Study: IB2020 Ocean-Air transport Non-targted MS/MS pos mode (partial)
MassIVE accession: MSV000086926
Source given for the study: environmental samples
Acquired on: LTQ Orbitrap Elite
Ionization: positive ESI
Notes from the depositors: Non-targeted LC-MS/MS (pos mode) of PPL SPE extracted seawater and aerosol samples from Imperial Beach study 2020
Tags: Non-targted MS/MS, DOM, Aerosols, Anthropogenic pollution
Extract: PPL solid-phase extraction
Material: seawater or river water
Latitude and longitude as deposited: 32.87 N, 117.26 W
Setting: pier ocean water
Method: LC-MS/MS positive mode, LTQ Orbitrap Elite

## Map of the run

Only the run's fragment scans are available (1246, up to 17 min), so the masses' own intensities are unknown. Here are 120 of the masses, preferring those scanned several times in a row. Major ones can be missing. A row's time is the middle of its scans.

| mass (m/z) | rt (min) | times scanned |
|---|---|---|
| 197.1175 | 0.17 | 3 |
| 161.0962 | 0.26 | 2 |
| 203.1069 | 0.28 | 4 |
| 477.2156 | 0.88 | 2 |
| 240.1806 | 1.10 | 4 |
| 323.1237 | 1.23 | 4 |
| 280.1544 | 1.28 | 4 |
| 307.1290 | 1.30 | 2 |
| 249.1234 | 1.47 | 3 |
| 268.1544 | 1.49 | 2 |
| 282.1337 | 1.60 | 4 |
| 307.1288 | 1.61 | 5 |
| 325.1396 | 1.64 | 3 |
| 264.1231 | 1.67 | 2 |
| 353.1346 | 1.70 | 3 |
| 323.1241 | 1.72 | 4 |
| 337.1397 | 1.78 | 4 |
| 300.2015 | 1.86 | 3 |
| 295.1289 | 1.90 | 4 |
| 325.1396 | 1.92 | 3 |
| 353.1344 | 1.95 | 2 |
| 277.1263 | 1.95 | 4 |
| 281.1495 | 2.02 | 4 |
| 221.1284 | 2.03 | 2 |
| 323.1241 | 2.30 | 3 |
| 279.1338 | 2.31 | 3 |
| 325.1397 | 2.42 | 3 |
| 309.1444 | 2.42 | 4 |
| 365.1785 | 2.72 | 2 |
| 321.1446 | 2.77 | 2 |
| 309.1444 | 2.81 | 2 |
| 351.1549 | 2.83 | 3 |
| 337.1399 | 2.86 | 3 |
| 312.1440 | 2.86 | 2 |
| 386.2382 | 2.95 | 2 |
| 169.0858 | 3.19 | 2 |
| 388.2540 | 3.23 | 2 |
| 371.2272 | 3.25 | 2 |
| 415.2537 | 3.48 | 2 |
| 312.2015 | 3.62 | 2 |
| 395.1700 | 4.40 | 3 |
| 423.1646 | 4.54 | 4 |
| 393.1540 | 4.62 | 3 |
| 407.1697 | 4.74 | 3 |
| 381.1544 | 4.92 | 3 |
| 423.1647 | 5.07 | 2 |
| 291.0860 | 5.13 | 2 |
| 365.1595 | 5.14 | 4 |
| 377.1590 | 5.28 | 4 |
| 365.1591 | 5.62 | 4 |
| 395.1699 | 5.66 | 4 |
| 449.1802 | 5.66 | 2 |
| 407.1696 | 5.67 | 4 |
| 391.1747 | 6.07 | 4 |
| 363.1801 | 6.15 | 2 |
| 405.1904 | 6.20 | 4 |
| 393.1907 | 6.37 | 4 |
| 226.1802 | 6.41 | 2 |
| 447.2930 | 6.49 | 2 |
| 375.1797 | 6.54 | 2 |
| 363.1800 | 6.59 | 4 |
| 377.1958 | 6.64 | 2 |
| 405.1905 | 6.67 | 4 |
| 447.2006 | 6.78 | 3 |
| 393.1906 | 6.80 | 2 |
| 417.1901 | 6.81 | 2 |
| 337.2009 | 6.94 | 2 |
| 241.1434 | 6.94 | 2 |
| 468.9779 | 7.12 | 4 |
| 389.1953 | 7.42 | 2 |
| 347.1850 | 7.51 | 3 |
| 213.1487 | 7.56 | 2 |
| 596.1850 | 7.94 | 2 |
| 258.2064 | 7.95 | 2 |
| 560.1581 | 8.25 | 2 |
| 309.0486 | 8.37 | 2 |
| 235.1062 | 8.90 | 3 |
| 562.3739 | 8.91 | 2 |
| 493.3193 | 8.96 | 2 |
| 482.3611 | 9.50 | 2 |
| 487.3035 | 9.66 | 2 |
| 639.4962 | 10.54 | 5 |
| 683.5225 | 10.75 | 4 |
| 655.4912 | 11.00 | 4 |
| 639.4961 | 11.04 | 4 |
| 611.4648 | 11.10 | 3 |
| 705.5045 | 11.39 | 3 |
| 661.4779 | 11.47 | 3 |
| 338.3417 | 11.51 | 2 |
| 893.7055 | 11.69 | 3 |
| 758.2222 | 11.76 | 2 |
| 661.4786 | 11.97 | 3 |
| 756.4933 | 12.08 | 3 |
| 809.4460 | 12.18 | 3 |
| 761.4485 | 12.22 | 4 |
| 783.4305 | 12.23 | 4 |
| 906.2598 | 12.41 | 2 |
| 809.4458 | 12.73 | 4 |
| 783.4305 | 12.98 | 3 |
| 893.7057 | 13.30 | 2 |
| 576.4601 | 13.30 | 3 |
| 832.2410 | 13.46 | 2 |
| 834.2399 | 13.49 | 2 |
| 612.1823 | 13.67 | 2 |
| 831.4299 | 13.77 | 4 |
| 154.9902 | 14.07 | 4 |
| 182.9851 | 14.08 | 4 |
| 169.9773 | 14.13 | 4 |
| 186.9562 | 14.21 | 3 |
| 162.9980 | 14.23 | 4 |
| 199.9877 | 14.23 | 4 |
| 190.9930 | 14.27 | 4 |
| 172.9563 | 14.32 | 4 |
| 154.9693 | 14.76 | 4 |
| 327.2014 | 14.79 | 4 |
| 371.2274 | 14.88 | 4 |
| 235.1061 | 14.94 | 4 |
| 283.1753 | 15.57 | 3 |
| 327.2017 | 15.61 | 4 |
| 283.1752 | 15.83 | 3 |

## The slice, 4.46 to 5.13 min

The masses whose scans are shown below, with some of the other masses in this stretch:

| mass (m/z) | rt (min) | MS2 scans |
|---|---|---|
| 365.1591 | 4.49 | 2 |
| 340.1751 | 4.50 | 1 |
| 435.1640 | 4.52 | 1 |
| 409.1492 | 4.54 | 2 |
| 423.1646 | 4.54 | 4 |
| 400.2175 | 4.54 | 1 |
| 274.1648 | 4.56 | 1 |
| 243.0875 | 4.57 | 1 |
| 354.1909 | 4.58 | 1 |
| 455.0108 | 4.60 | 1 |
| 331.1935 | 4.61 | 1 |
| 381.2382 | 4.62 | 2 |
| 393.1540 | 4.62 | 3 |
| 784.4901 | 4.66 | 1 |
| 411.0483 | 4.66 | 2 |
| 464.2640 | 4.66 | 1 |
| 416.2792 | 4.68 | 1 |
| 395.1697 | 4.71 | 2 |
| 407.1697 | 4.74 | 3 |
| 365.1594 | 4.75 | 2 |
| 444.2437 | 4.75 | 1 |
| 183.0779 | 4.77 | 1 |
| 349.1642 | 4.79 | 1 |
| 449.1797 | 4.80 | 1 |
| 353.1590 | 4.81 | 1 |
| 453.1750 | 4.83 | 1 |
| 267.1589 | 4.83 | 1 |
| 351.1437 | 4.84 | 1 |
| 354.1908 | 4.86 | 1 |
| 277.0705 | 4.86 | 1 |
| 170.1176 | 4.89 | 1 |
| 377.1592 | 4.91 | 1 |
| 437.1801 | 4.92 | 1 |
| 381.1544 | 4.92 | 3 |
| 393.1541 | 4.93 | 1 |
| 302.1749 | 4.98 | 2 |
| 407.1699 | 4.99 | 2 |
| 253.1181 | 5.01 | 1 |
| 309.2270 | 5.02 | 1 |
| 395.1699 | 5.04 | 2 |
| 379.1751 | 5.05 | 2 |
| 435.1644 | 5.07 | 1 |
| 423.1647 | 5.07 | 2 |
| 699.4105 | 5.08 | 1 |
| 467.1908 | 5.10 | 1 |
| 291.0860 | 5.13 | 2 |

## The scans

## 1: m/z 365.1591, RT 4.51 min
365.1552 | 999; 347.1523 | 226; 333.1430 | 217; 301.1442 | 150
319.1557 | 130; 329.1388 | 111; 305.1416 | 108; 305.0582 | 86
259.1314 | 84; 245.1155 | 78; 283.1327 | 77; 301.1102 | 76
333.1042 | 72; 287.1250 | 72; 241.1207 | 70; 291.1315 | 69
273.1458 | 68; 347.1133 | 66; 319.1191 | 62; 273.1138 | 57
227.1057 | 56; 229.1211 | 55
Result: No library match. No confident formula.

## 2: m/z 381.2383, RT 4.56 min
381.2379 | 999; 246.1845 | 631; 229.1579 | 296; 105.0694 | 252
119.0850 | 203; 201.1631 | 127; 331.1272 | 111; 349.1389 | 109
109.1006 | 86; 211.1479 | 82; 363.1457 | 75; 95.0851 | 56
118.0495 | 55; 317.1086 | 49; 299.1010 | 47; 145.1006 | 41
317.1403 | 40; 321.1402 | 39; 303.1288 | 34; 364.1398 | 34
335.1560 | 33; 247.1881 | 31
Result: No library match. Formula candidates: C20H33N2O5+, score 0.76. If right, neutral C20H32N2O5, [M+H]+. Assuming C20H33N2O5+: fragments: 246.1845 C16H24NO+, 229.1579 C16H21O+, 201.1631 C15H21+, 145.1006 C11H13+, 119.0850 C9H11+, 118.0495 C4H8NO3+, 109.1006 C8H13+, 105.0694 C8H9+, 95.0851 C7H11+.

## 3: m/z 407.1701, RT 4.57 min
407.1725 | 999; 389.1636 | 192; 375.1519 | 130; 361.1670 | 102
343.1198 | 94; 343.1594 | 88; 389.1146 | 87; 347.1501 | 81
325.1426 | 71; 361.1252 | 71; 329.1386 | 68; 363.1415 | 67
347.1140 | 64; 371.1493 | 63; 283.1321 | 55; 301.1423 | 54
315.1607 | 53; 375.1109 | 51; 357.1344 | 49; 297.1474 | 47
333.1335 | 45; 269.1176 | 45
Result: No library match. No confident formula.

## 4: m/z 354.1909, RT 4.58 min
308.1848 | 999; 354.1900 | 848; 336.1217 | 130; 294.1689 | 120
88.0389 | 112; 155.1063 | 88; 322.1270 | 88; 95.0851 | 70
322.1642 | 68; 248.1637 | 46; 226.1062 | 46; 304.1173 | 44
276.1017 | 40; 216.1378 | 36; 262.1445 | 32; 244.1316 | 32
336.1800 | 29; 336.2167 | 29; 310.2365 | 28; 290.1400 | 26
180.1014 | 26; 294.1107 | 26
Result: C18H28NO6+; most likely C18H27NO6 as [M+H]+. No structure assigned. Estimated probability 0.93. Likely class: Carboxylic acids and derivatives.
Annotated peaks:
- 354.1900 C18H28NO6+ (precursor)
- 322.1642 C17H24NO5+ loss of CH4O
- 308.1848 C17H26NO4+ loss of CH2O2
- 294.1689 C16H24NO4+ loss of C2H4O2
- 248.1637 C15H22NO2+
- 226.1062 C11H16NO4+
- 155.1063 C9H15O2+
- 95.0851 C7H11+
- 88.0389 C3H6NO2+

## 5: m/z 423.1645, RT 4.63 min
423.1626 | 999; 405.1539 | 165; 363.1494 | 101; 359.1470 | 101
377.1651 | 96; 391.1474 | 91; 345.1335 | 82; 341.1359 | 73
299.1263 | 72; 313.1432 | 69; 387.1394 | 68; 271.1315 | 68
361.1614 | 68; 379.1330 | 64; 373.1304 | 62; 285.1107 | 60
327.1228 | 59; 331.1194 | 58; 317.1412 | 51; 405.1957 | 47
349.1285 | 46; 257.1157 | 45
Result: C21H27O9+; most likely C21H26O9 as [M+H]+. No structure assigned.

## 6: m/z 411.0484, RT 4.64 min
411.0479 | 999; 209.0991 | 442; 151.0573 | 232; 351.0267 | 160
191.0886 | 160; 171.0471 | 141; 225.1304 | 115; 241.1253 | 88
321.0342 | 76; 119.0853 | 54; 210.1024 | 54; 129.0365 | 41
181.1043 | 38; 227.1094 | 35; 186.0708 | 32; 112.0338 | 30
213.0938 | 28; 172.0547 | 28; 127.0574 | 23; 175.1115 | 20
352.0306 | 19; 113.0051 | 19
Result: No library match. Formula candidates: C16H20BrN4O2S+, score 0.67. If right, neutral C16H19BrN4O2S, [M+H]+. Assuming C16H20BrN4O2S+: assigned ions: 351.0267 C14H16BrN4S+, 321.0342 C13H14BrN4O+, 227.1094 C12H19O2S+, 213.0938 C11H17O2S+, 209.0991 C12H17OS+, 191.0886 C12H15S+, 181.1043 C11H17S+, 175.1115 C12H15O+, 171.0471 C8H11O2S+, 151.0573 C9H11S+, 129.0365 C6H9OS+, 127.0574 C7H11S+, 119.0853 C9H11+, 113.0051 C5H5OS+. Mass differences fit C2H4O2 to 351.0267.

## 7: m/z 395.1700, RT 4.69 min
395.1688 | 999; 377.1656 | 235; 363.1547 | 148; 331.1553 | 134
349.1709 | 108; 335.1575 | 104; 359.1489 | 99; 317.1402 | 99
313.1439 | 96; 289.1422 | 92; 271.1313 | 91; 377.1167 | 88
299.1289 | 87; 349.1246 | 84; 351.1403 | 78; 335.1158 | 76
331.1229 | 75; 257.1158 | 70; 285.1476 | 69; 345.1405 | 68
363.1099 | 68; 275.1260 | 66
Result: The ion is C20H27O8+. This scan alone may not settle the call.

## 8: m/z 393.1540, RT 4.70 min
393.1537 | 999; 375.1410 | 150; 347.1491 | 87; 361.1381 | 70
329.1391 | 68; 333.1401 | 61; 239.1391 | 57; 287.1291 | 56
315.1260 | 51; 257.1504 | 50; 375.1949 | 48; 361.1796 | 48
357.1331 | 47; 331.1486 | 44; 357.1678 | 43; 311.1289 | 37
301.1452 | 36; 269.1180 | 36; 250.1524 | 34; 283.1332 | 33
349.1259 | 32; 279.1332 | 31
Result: Tentative composition C20H25O8+. This scan alone may not settle the call.

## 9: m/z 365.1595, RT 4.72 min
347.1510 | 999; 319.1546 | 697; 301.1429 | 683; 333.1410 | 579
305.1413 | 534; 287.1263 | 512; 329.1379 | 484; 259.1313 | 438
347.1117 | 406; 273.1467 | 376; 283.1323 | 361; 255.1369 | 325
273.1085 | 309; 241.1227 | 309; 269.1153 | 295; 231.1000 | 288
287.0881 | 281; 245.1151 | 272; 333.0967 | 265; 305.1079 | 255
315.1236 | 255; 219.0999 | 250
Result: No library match. No confident formula. Mass differences fit 2 H2O to 329.1379, CH2O2 + H2O to 301.1429, C6H10O4 to 219.0999.

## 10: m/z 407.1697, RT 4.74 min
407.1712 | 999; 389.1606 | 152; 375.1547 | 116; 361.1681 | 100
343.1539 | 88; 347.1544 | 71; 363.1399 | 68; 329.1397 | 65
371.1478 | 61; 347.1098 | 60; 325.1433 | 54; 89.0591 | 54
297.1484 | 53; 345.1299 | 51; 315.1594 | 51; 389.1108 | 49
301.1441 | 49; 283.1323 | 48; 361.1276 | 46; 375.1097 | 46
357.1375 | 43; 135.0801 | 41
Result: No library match. No confident formula. Mass differences fit 2 H2O to 371.1478, C2H6O to 361.1276. Low-mass fragments fit 135.0801 C9H11O+, 89.0591 C4H9O2+. Often a marker: 89.0591 (polyethylene glycol unit); isomers are possible.

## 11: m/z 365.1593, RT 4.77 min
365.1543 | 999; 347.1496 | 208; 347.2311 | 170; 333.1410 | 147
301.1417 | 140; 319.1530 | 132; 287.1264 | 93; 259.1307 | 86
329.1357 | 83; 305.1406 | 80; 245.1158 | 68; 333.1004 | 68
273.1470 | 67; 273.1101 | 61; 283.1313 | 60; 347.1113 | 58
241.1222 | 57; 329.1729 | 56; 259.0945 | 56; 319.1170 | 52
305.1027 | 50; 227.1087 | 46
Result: C19H25O7+; most likely C19H24O7 as [M+H]+. No structure assigned.

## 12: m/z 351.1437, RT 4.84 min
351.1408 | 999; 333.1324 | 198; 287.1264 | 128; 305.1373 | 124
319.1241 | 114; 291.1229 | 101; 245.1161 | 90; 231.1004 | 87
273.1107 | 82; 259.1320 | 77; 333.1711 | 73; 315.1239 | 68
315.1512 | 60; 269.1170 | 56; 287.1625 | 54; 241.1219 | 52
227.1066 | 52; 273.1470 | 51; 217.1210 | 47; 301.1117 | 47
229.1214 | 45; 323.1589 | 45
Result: C18H23O7+; most likely C18H22O7 as [M+H]+. No structure assigned. Estimated probability 0.87.
Annotated peaks:
- 351.1408 C18H23O7+ (precursor)
- 333.1324 C18H21O6+ loss of H2O
- 305.1373 C17H21O5+ loss of CH2O2
- 287.1264 C17H19O4+ loss of CH2O2 + H2O
- 273.1470 C17H21O3+ loss of CH2O4
- 273.1107 C16H17O4+ loss of C2H6O3
- 269.1170 C17H17O3+
- 259.1320 C16H19O3+ loss of C2H4O4
- 245.1161 C15H17O3+
- 241.1219 C16H17O2+
- 231.1004 C14H15O3+
- 229.1214 C15H17O2+
- 227.1066 C15H15O2+
- 217.1210 C14H17O2+

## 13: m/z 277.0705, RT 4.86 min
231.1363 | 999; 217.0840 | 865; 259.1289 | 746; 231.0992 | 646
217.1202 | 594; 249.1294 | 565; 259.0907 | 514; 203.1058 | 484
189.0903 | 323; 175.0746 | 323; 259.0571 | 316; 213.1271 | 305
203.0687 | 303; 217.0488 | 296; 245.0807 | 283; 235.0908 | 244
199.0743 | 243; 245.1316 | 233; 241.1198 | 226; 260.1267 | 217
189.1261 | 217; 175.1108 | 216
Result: The ion is C14H13O6+. This scan alone may not settle the call.

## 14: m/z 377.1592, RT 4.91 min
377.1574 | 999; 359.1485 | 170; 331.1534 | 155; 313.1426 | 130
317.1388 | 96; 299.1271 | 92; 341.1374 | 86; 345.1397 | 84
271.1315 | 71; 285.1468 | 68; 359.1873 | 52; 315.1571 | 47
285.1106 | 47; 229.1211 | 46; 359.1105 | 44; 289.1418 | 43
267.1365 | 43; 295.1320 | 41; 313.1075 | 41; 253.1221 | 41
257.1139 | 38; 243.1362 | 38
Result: C20H25O7+; most likely C20H24O7 as [M+H]+. No structure assigned. Estimated probability 0.78.
Annotated peaks:
- 377.1574 C20H25O7+ (precursor)
- 359.1485 C20H23O6+ loss of H2O
- 341.1374 C20H21O5+ loss of 2 H2O
- 331.1534 C19H23O5+ loss of CH2O2
- 315.1571 C19H23O4+ loss of CH2O3
- 313.1426 C19H21O4+ loss of CH2O2 + H2O
- 299.1271 C18H19O4+ loss of C2H6O3
- 295.1320 C19H19O3+
- 289.1418 C17H21O4+ loss of C3H4O3
- 285.1468 C18H21O3+ loss of C2H4O4
- 285.1106 C17H17O4+ loss of C3H8O3
- 271.1315 C17H19O3+
- 267.1365 C18H19O2+
- 253.1221 C17H17O2+
- 243.1362 C16H19O2+
- 229.1211 C15H17O2+

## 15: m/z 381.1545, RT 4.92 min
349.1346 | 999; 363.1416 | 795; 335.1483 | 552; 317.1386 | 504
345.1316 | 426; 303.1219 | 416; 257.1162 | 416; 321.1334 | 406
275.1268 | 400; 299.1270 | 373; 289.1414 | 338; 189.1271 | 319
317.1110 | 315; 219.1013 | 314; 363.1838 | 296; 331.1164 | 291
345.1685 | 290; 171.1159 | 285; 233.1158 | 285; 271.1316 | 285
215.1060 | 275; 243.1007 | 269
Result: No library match. No confident formula. Mass differences fit H2O to 363.1416, 2 H2O to 345.1316, CH2O2 to 335.1483, C6H10O5 to 219.1013. Low-mass fragments fit 171.1159 C13H15+.

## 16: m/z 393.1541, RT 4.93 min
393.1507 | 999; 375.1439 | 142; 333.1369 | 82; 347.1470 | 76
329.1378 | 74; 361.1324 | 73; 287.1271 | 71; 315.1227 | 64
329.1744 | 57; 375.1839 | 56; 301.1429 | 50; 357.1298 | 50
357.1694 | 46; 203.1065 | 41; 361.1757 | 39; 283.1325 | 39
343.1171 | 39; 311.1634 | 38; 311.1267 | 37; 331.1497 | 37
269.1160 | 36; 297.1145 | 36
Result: C20H25O8+; most likely C20H24O8 as [M+H]+. No structure assigned.

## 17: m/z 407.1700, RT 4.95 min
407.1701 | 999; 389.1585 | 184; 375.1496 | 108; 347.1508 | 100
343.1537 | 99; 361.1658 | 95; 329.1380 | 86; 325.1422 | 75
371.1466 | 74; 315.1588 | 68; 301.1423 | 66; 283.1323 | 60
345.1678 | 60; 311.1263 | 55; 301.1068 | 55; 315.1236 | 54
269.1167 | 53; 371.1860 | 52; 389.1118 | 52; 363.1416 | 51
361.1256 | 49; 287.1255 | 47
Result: C21H27O8+; most likely C21H26O8 as [M+H]+. No structure assigned. Estimated probability 0.85.
Annotated peaks:
- 407.1701 C21H27O8+ (precursor)
- 389.1585 C21H25O7+ loss of H2O
- 371.1466 C21H23O6+ loss of 2 H2O
- 363.1416 C19H23O7+ loss of C2H4O
- 345.1678 C20H25O5+ loss of CH2O3
- 343.1537 C20H23O5+ loss of CH2O2 + H2O
- 329.1380 C19H21O5+ loss of C2H6O3
- 325.1422 C20H21O4+
- 315.1588 C19H23O4+ loss of C2H4O4
- 311.1263 C19H19O4+
- 301.1423 C18H21O4+
- 301.1068 C17H17O5+
- 283.1323 C18H19O3+
- 269.1167 C17H17O3+

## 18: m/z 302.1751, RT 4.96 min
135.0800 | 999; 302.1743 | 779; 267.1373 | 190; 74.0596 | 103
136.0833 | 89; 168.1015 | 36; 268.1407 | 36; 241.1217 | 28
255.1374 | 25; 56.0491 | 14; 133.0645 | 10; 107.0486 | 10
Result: Tentatively 4-[2-[4-(3-amino-2-hydroxypropoxy)phenyl]propan-2-yl]phenol, CC(C)(c1ccc(O)cc1)c1ccc(OCC(O)CN)cc1 (C18H23NO3, [M+H]+). Estimated probability 0.60. Likely class: Benzene and substituted derivatives.
Ranked candidates:
- 4-[2-[4-(3-amino-2-hydroxypropoxy)phenyl]propan-2-yl]phenol, CC(C)(c1ccc(O)cc1)c1ccc(OCC(O)CN)cc1 as [M+H]+ (0.60)
- 4-[2-[4-(oxiran-2-ylmethoxy)phenyl]propan-2-yl]phenol, CC(C)(c1ccc(O)cc1)c1ccc(OCC2CO2)cc1 as [M+NH4]+ (0.03)
- other (0.37)
Annotated peaks:
- 302.1743 C18H24NO3+ (precursor)
- 267.1373 C18H19O2+ loss of H2O + NH3
- 135.0800 C9H11O+
- 74.0596 C3H8NO+

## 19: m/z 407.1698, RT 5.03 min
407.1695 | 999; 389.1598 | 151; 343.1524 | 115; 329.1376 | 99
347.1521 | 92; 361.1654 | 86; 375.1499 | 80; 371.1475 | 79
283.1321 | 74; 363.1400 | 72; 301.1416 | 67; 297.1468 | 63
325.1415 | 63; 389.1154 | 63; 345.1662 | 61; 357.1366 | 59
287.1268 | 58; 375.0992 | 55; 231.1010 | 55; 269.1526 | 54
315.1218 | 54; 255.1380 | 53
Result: C21H27O8+; most likely C21H26O8 as [M+H]+. No structure assigned. Estimated probability 0.85.
Annotated peaks:
- 407.1695 C21H27O8+ (precursor)
- 371.1475 C21H23O6+ loss of 2 H2O
- 343.1524 C20H23O5+ loss of CH2O2 + H2O
- 329.1376 C19H21O5+ loss of C2H6O3
- 325.1415 C20H21O4+
- 315.1218 C18H19O5+ loss of C3H8O3
- 301.1416 C18H21O4+
- 297.1468 C19H21O3+
- 287.1268 C17H19O4+
- 283.1321 C18H19O3+
- 269.1526 C18H21O2+
- 255.1380 C17H19O2+
- 231.1010 C14H15O3+

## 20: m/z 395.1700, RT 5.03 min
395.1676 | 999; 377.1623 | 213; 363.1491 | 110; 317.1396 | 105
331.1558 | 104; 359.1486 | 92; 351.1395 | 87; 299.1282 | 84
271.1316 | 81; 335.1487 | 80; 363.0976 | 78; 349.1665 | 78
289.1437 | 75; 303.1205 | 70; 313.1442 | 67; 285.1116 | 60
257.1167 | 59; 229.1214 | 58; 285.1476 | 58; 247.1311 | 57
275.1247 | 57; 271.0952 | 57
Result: C20H27O8+; most likely C20H26O8 as [M+H]+. No structure assigned.

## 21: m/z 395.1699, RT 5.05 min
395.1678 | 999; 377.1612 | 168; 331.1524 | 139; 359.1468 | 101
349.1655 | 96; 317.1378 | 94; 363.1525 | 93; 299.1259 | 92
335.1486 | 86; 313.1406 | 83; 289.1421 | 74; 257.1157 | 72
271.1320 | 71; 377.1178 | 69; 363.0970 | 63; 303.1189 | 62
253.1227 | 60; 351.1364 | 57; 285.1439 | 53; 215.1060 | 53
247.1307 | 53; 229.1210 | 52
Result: C20H27O8+; most likely C20H26O8 as [M+H]+. No structure assigned. Estimated probability 0.90.
Annotated peaks:
- 395.1678 C20H27O8+ (precursor)
- 359.1468 C20H23O6+ loss of 2 H2O
- 335.1486 C18H23O6+ loss of C2H4O2
- 331.1524 C19H23O5+ loss of CH2O2 + H2O
- 317.1378 C18H21O5+ loss of C2H6O3
- 299.1259 C18H19O4+
- 289.1421 C17H21O4+
- 271.1320 C17H19O3+
- 257.1157 C16H17O3+
- 229.1210 C15H17O2+
- 215.1060 C14H15O2+

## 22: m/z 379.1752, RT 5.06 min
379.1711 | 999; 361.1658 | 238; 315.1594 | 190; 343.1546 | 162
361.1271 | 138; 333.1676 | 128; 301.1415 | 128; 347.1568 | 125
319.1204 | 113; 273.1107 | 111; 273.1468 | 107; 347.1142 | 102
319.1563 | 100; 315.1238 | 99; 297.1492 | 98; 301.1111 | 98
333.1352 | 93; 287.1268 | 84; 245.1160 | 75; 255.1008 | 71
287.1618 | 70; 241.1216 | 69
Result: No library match. No confident formula. Mass differences fit CH2O2 to 333.1676.

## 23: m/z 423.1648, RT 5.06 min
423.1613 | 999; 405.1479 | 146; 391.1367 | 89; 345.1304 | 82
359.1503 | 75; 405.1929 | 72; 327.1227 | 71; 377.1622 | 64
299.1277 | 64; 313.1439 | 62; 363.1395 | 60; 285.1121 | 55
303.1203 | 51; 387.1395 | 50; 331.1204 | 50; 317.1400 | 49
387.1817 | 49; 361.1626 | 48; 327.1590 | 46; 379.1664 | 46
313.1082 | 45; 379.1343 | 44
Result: The ion is C21H27O9+. This scan alone may not settle the call.

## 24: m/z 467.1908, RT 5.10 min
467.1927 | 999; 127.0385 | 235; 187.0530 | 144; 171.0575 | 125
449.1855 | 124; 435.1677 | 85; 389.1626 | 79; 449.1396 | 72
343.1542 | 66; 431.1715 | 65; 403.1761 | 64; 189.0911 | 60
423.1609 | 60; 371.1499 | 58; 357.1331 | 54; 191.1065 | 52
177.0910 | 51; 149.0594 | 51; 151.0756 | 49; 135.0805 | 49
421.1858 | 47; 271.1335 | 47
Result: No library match. No confident formula. Low-mass fragments fit 127.0385 C6H7O3+.

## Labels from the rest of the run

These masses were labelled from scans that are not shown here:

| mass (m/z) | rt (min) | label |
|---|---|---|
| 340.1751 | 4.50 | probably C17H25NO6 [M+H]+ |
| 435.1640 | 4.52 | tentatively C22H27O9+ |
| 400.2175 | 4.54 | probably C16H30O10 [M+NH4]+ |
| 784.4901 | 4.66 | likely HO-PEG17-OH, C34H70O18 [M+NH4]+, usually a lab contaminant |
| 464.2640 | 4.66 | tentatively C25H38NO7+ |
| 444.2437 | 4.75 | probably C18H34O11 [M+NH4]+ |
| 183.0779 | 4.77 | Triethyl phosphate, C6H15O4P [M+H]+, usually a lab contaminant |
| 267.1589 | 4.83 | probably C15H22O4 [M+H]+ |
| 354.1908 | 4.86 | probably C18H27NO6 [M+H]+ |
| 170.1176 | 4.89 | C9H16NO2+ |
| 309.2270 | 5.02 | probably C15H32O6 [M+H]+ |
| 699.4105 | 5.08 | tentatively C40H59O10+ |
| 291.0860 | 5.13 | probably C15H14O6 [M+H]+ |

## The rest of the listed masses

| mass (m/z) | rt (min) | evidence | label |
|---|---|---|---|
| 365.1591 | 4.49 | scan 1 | not assigned |
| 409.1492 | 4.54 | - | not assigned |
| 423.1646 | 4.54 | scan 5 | probably C21H26O9 [M+H]+ |
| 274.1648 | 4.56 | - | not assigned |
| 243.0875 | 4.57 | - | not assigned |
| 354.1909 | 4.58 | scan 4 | probably C18H27NO6 [M+H]+ |
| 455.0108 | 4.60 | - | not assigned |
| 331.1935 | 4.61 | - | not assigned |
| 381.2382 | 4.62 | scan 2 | not assigned |
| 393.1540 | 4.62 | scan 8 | tentatively C20H25O8+ |
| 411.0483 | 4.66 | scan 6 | not assigned |
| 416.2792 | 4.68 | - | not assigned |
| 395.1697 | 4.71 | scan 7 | probably C20H27O8+ |
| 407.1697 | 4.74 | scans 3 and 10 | not assigned |
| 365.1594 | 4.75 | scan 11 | probably C19H24O7 [M+H]+ |
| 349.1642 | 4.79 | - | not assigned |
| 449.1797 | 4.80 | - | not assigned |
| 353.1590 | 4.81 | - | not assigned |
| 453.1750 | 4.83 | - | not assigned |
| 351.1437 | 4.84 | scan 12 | probably C18H22O7 [M+H]+ |
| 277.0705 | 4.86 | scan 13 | probably C14H13O6+ |
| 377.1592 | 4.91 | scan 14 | probably C20H24O7 [M+H]+ |
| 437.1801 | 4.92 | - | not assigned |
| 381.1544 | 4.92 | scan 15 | not assigned |
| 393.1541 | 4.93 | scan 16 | probably C20H24O8 [M+H]+ |
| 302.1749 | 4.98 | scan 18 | tentatively 4-[2-[4-(3-amino-2-hydroxypropoxy)phenyl]propan-2-yl]phenol, C18H23NO3 [M+H]+, usually a lab contaminant |
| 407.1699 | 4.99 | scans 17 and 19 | probably C21H26O8 [M+H]+ |
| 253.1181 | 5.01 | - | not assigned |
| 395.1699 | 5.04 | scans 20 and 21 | probably C20H26O8 [M+H]+ |
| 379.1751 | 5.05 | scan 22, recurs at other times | not assigned (perhaps background, or a peak's tail) |
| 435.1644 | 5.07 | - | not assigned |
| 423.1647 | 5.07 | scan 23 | probably C21H27O9+ |
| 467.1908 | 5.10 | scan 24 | not assigned |